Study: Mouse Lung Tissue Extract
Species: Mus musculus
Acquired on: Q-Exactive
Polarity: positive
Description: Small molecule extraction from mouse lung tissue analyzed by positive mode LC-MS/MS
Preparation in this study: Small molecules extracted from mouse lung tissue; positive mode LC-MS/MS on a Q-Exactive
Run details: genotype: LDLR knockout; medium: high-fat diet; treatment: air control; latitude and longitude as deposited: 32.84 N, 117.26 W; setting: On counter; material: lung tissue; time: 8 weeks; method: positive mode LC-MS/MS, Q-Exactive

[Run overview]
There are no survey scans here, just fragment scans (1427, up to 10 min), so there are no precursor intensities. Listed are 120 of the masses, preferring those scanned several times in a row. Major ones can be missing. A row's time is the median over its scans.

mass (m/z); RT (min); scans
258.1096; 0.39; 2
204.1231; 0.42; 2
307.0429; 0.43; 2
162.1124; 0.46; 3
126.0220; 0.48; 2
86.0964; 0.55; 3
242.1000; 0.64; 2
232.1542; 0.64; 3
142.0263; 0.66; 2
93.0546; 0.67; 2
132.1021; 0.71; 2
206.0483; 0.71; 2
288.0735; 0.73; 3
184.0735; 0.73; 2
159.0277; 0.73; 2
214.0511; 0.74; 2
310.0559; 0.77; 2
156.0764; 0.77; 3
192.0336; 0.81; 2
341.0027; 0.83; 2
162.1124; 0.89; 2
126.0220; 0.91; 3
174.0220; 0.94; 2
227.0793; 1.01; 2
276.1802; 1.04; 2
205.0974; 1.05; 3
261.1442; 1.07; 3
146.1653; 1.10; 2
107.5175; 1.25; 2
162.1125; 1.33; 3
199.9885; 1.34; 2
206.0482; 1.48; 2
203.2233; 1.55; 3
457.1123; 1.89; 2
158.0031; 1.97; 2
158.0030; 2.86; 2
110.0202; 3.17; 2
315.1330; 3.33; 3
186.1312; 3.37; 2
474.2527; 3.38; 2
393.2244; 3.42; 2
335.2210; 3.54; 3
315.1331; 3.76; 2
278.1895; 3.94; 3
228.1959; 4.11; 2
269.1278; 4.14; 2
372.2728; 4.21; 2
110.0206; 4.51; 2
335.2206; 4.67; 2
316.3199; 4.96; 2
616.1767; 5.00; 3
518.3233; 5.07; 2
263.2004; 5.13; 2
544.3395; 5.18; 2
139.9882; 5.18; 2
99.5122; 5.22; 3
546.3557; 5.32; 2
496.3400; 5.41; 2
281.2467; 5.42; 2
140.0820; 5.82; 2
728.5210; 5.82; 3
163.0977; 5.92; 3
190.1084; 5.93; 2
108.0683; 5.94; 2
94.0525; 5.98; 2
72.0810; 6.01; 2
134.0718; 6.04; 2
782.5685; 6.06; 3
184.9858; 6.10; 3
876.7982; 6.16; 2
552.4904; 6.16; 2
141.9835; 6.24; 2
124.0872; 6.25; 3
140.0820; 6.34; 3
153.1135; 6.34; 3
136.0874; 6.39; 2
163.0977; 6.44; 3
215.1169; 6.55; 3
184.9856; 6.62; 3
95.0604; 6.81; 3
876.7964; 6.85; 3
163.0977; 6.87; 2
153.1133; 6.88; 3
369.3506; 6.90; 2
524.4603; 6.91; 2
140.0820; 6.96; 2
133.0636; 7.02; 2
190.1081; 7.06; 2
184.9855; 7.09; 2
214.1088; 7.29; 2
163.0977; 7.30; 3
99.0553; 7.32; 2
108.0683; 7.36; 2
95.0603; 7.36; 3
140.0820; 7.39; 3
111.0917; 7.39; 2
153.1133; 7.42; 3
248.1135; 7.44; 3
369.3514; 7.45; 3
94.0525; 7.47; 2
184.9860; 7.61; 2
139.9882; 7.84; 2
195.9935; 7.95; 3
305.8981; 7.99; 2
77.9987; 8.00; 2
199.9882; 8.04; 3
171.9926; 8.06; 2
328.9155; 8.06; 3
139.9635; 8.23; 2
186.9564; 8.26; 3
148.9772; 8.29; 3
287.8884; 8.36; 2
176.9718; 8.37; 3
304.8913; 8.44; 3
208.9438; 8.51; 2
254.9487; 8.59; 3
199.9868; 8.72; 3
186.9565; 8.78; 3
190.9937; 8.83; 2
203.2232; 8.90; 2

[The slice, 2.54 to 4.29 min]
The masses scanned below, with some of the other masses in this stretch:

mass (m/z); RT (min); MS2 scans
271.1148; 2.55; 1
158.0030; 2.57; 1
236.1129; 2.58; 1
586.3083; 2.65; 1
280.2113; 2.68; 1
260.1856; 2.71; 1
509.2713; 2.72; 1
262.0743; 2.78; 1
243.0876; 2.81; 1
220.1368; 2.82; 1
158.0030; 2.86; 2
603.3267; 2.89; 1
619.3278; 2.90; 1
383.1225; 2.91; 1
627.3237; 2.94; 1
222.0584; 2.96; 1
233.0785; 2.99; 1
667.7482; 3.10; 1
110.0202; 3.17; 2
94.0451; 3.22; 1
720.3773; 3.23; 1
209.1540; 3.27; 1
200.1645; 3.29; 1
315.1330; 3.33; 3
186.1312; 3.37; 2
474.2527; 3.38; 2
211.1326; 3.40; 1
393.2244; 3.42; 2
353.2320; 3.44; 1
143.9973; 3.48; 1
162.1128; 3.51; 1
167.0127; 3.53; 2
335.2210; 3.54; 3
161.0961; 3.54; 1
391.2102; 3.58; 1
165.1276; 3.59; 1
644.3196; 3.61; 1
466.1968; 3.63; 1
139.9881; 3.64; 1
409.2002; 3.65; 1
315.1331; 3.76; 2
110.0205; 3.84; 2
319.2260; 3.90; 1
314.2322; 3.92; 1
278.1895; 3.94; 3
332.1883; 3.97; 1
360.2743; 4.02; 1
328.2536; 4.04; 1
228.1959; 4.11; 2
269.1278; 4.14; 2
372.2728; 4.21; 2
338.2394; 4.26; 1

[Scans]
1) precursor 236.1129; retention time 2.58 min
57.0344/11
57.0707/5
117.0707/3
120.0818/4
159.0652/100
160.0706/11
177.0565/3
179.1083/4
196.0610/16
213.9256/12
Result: [M+NH4]+ of C9H14O6, probably triacetin, CC(=O)OCC(COC(C)=O)OC(C)=O. Estimated probability 0.73.
Possible structures for C9H14O6 [M+NH4]+ (probability): 73% triacetin, CC(=O)OCC(COC(C)=O)OC(C)=O; 9% 1,1-diacetyloxypropan-2-yl acetate, CC(=O)OC(C)C(OC(C)=O)OC(C)=O; 4% 2,2-diacetyloxypropyl acetate, CC(=O)OCC(C)(OC(C)=O)OC(C)=O; 14% other
Annotated peaks: m/z 57.0344 C3H5O+; m/z 57.0707 C4H9+; m/z 159.0652 C7H11O4+ loss of C2H7NO2

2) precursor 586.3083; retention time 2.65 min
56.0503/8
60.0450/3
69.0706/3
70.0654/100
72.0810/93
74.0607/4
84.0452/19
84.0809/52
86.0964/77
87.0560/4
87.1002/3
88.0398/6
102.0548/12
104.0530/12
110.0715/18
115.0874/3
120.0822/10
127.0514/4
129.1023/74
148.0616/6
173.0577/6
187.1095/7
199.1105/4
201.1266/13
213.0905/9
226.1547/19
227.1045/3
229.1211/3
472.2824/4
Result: Small ions: 102.0548 C4H8NO2+, 88.0398 C3H6NO2+, 86.0964 C5H12N+, 84.0809 C5H10N+, 84.0452 C4H6NO+, 72.0810 C4H10N+, 70.0654 C4H8N+, 56.0503 C3H6N+. Often a marker: 86.0964 (leucine or isoleucine immonium), 84.0809 (lysine or pipecolate immonium), 84.0452 (glutamate or glutamine fragment); isomers are possible. No confident formula. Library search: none.

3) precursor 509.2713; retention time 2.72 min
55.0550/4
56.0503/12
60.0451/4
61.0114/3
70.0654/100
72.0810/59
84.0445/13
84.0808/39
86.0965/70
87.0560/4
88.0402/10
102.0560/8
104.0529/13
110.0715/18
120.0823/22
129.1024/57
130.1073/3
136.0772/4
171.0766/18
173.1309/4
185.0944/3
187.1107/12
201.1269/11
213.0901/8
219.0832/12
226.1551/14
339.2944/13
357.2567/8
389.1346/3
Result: Small ions: 102.0560 C4H8NO2+, 88.0402 C3H6NO2+, 86.0965 C5H12N+, 84.0808 C5H10N+, 84.0445 C4H6NO+, 72.0810 C4H10N+, 70.0654 C4H8N+, 56.0503 C3H6N+. Often a marker: 86.0965 (leucine or isoleucine immonium), 84.0808 (lysine or pipecolate immonium), 70.0654 (proline immonium); isomers are possible. No confident formula. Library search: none.

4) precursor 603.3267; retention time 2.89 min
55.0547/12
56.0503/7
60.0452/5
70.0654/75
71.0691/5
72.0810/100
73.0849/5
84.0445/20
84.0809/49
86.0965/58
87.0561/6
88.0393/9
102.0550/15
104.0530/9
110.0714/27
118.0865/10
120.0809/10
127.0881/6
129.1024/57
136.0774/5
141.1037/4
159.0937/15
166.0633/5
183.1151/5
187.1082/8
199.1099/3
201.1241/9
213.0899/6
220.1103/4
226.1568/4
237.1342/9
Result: Small ions: 120.0809 C8H10N+, 118.0865 C5H12NO2+, 102.0550 C4H8NO2+, 88.0393 C3H6NO2+, 87.0561 C3H7N2O+, 86.0965 C5H12N+, 84.0809 C5H10N+, 84.0445 C4H6NO+, 72.0810 C4H10N+, 70.0654 C4H8N+, 56.0503 C3H6N+, 55.0547 C4H7+. Often a marker: 86.0965 (leucine or isoleucine immonium), 84.0809 (lysine or pipecolate immonium), 84.0445 (glutamate or glutamine fragment); isomers are possible. No confident formula. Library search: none.

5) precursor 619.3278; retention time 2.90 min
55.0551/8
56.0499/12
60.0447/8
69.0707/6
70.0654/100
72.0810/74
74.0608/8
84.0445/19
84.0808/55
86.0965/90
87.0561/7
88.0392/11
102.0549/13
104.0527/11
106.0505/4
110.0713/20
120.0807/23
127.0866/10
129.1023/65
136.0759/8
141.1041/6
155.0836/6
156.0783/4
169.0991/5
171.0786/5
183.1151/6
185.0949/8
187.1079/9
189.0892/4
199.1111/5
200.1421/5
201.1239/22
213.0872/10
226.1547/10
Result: Small ions: 120.0807 C8H10N+, 102.0549 C4H8NO2+, 88.0392 C3H6NO2+, 87.0561 C3H7N2O+, 86.0965 C5H12N+, 84.0808 C5H10N+, 84.0445 C4H6NO+, 74.0608 C3H8NO+, 72.0810 C4H10N+, 70.0654 C4H8N+, 69.0707 C5H9+, 60.0447 C2H6NO+, 56.0499 C3H6N+, 55.0551 C4H7+. Often a marker: 120.0807 (phenylalanine immonium), 86.0965 (leucine or isoleucine immonium), 84.0808 (lysine or pipecolate immonium); isomers are possible. No confident formula. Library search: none.

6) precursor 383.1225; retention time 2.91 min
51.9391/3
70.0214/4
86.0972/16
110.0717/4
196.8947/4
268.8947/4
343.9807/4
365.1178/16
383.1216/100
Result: Composition C18H20N2NaO6+; not identified further. Another ion of the same compound would help confirm this.

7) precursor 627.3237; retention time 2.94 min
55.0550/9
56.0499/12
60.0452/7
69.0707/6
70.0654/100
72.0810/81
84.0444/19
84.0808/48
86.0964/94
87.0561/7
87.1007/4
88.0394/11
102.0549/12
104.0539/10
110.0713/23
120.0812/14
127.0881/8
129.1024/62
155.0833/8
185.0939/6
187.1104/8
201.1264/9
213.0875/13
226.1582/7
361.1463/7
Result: Small ions: 120.0812 C8H10N+, 102.0549 C4H8NO2+, 88.0394 C3H6NO2+, 87.0561 C3H7N2O+, 86.0964 C5H12N+, 84.0808 C5H10N+, 84.0444 C4H6NO+, 72.0810 C4H10N+, 70.0654 C4H8N+, 69.0707 C5H9+, 60.0452 C2H6NO+, 56.0499 C3H6N+, 55.0550 C4H7+. Often a marker: 86.0964 (leucine or isoleucine immonium), 84.0808 (lysine or pipecolate immonium), 84.0444 (glutamate or glutamine fragment); isomers are possible. No confident formula. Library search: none.

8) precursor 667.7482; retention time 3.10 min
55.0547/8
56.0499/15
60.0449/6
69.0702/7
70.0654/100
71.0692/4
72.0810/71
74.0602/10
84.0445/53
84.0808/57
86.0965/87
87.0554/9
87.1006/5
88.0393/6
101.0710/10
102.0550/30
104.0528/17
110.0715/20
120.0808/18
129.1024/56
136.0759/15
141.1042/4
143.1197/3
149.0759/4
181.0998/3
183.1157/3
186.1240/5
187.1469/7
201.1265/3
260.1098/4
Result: Small ions: 120.0808 C8H10N+, 102.0550 C4H8NO2+, 101.0710 C4H9N2O+, 88.0393 C3H6NO2+, 87.0554 C3H7N2O+, 86.0965 C5H12N+, 84.0808 C5H10N+, 84.0445 C4H6NO+, 74.0602 C3H8NO+, 72.0810 C4H10N+, 70.0654 C4H8N+, 69.0702 C5H9+, 60.0449 C2H6NO+, 56.0499 C3H6N+, 55.0547 C4H7+. Often a marker: 120.0808 (phenylalanine immonium), 86.0965 (leucine or isoleucine immonium), 84.0808 (lysine or pipecolate immonium); isomers are possible. No confident formula. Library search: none.

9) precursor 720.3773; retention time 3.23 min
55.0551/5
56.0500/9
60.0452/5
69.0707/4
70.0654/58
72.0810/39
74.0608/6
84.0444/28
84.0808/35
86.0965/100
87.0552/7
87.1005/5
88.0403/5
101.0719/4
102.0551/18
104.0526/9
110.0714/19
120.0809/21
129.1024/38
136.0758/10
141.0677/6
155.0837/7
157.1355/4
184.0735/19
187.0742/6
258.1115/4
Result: Small ions: 120.0809 C8H10N+, 102.0551 C4H8NO2+, 87.0552 C3H7N2O+, 86.0965 C5H12N+, 84.0808 C5H10N+, 84.0444 C4H6NO+, 74.0608 C3H8NO+, 72.0810 C4H10N+, 70.0654 C4H8N+, 60.0452 C2H6NO+, 56.0500 C3H6N+. Often a marker: 120.0809 (phenylalanine immonium), 84.0808 (lysine or pipecolate immonium), 84.0444 (glutamate or glutamine fragment); isomers are possible. No confident formula. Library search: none.

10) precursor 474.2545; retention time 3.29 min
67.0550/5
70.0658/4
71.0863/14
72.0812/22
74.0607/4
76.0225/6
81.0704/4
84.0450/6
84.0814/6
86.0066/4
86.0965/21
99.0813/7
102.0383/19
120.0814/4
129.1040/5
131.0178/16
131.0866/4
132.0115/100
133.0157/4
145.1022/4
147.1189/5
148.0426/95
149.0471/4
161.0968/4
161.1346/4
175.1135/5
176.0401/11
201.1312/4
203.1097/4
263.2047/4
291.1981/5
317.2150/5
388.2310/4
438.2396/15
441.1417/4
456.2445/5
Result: Likely formula C23H39NO7S ([M+H]+, ion C23H40NO7S+). This scan alone may not settle the call. Estimated probability 0.71.
Annotated peaks: m/z 67.0550 C5H7+; m/z 70.0658 C4H8N+; m/z 71.0863 C5H11+; m/z 72.0812 C4H10N+; m/z 76.0225 C2H6NS+; m/z 81.0704 C6H9+; m/z 84.0450 C4H6NO+; m/z 84.0814 C5H10N+; m/z 86.0066 C3H4NS+; m/z 86.0965 C5H12N+; m/z 99.0813 C6H11O+; m/z 102.0383 C4H8NS+; m/z 131.0866 C10H11+; m/z 132.0115 C4H6NO2S+; m/z 145.1022 C11H13+; m/z 148.0426 C5H10NO2S+; m/z 161.0968 C11H13O+; m/z 263.2047 C14H31O2S+; m/z 291.1981 C15H31O3S+; m/z 317.2150 C17H33O3S+; m/z 456.2445 C23H38NO6S+ loss of H2O

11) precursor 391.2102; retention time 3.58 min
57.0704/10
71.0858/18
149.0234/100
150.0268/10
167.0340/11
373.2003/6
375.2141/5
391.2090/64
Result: Small ions: 71.0858 C5H11+, 57.0704 C4H9+. No confident formula. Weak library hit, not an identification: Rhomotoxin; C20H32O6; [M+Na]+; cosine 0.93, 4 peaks.

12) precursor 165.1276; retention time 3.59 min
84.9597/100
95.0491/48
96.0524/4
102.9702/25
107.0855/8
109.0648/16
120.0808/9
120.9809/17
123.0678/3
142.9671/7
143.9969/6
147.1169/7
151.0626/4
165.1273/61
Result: Ion formula probably C11H17O+. Some main peaks are unassigned, so the spectrum may be mixed.

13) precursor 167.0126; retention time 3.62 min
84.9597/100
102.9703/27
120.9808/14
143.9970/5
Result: Reads as inorganic or metal-containing ion. Estimated probability 0.80.

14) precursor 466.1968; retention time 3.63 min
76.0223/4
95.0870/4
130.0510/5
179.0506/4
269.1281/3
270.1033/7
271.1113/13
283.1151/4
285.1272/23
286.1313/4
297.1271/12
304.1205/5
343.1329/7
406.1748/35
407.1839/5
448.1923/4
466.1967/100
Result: Likely formula C25H27N3O6 ([M+H]+, ion C25H28N3O6+). Estimated probability 0.89.
Possible structures for C25H27N3O6 [M+H]+ (probability): 33% Uroerythrin, C=CC1=C(C)C(=O)N=C1C=c1[nH]c(=Cc2[nH]c(O)c(C)c2CCC(=O)O)c(CCC(=O)O)c1C; 31% C=CC1=C(C)C(=Cc2[nH]c(C=C3NC(=O)C(C)=C3CCC(=O)O)c(CCC(=O)O)c2C)NC1=O; 36% other
Annotated peaks: m/z 130.0510 C5H8NO3+; m/z 269.1281 C16H17N2O2+; m/z 270.1033 C18H12N3+; m/z 271.1113 C20H15O+; m/z 283.1151 C12H17N3O5+•; m/z 285.1272 C21H17O+; m/z 297.1271 C22H17O+; m/z 304.1205 C19H16N2O2+•; m/z 343.1329 C23H19O3+; m/z 406.1748 C23H24N3O4+ loss of C2H4O2; m/z 466.1967 C25H28N3O6+ (precursor)

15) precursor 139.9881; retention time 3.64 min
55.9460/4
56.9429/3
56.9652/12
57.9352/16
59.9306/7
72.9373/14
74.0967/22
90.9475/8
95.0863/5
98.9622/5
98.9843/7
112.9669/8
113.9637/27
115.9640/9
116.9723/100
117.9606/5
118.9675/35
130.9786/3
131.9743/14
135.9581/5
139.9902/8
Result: Reads as inorganic or metal-containing ion. Estimated probability 0.80.

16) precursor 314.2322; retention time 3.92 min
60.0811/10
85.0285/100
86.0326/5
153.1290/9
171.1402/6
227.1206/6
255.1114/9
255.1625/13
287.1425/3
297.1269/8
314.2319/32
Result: Composition C17H32NO4+; not identified further. This scan alone may not settle the call. Estimated probability 0.94.
Annotated peaks: m/z 60.0811 C3H10N+; m/z 85.0285 C4H5O2+; m/z 314.2319 C17H32NO4+ (precursor)

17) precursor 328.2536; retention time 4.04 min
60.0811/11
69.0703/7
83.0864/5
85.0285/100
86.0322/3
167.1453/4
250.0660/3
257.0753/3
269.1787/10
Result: Small ions: 85.0285 C4H5O2+, 83.0864 C6H11+, 69.0703 C5H9+, 60.0811 C3H10N+. Often a marker: 85.0285 (the acylcarnitine marker); isomers are possible. No confident formula. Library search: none.

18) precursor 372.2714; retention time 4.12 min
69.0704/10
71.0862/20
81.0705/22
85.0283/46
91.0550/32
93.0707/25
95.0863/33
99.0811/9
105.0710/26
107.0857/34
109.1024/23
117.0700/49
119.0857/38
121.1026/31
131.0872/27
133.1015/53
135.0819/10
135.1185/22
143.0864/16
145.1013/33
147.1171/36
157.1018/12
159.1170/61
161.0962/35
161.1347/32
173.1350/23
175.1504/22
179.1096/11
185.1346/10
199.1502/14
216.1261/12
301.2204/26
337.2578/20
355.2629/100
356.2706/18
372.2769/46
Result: Composition C20H38NO5+; not identified further. Estimated probability 0.93.
Annotated peaks: m/z 69.0704 C5H9+; m/z 71.0862 C5H11+; m/z 81.0705 C6H9+; m/z 85.0283 C4H5O2+; m/z 91.0550 C7H7+; m/z 93.0707 C7H9+; m/z 95.0863 C7H11+; m/z 99.0811 C6H11O+; m/z 105.0710 C8H9+; m/z 107.0857 C8H11+; m/z 109.1024 C8H13+; m/z 117.0700 C9H9+; m/z 119.0857 C9H11+; m/z 133.1015 C10H13+; m/z 143.0864 C11H11+; m/z 145.1013 C11H13+; m/z 147.1171 C11H15+; m/z 157.1018 C12H13+; m/z 159.1170 C12H15+; m/z 161.0962 C11H13O+; m/z 372.2769 C20H38NO5+ (precursor)

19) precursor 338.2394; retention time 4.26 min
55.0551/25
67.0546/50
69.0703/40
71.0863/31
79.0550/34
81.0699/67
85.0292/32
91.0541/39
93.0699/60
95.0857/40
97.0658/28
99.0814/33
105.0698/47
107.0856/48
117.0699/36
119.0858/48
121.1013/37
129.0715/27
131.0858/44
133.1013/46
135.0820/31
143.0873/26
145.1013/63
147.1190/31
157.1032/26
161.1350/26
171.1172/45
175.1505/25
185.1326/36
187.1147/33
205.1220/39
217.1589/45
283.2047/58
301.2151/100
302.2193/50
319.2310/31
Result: Ion formula probably C20H33O4+. What was isolated is the M+1 isotope of that ion. Estimated probability 0.51.

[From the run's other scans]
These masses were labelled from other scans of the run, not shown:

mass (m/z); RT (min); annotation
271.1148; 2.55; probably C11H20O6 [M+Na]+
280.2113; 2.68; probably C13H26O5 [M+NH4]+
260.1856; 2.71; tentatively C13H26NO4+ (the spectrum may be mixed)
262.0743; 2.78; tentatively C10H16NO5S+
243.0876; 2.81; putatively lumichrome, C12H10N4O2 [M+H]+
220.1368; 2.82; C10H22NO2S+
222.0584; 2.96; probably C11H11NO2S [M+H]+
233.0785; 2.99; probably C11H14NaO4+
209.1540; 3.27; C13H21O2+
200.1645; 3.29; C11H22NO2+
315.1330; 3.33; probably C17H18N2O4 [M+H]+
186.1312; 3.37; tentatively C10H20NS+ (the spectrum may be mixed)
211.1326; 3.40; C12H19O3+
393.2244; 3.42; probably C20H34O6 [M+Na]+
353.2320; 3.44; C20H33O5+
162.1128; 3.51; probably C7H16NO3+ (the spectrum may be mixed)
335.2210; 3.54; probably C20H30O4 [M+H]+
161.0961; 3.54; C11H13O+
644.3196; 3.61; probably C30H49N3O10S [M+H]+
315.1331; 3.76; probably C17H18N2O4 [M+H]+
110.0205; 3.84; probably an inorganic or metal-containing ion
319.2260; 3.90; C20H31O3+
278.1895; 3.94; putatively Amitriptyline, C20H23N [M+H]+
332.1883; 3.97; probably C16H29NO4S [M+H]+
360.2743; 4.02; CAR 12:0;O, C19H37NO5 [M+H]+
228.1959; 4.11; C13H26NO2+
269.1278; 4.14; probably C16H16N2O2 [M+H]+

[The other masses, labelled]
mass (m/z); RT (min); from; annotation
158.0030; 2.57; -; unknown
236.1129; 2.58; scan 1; likely triacetin, C9H14O6 [M+NH4]+
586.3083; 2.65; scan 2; unknown
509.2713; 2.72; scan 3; unknown
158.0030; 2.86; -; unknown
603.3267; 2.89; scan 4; unknown
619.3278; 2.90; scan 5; unknown
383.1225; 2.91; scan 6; probably C18H20N2NaO6+
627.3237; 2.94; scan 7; unknown
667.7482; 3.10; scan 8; unknown
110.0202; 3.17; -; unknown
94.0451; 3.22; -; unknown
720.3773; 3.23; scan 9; unknown
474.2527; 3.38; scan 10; probably C23H39NO7S [M+H]+
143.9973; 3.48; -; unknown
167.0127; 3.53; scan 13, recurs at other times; probably an inorganic or metal-containing ion (perhaps background, or a peak's tail)
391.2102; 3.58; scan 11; unknown
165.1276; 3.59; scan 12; tentatively C11H17O+ (the spectrum may be mixed)
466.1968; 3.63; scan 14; probably C25H27N3O6 [M+H]+
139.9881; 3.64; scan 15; probably an inorganic or metal-containing ion
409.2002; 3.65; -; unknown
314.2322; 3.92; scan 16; probably C17H32NO4+
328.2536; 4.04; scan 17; unknown
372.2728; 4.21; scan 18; C20H38NO5+
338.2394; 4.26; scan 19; perhaps an isotope peak of C20H33O4+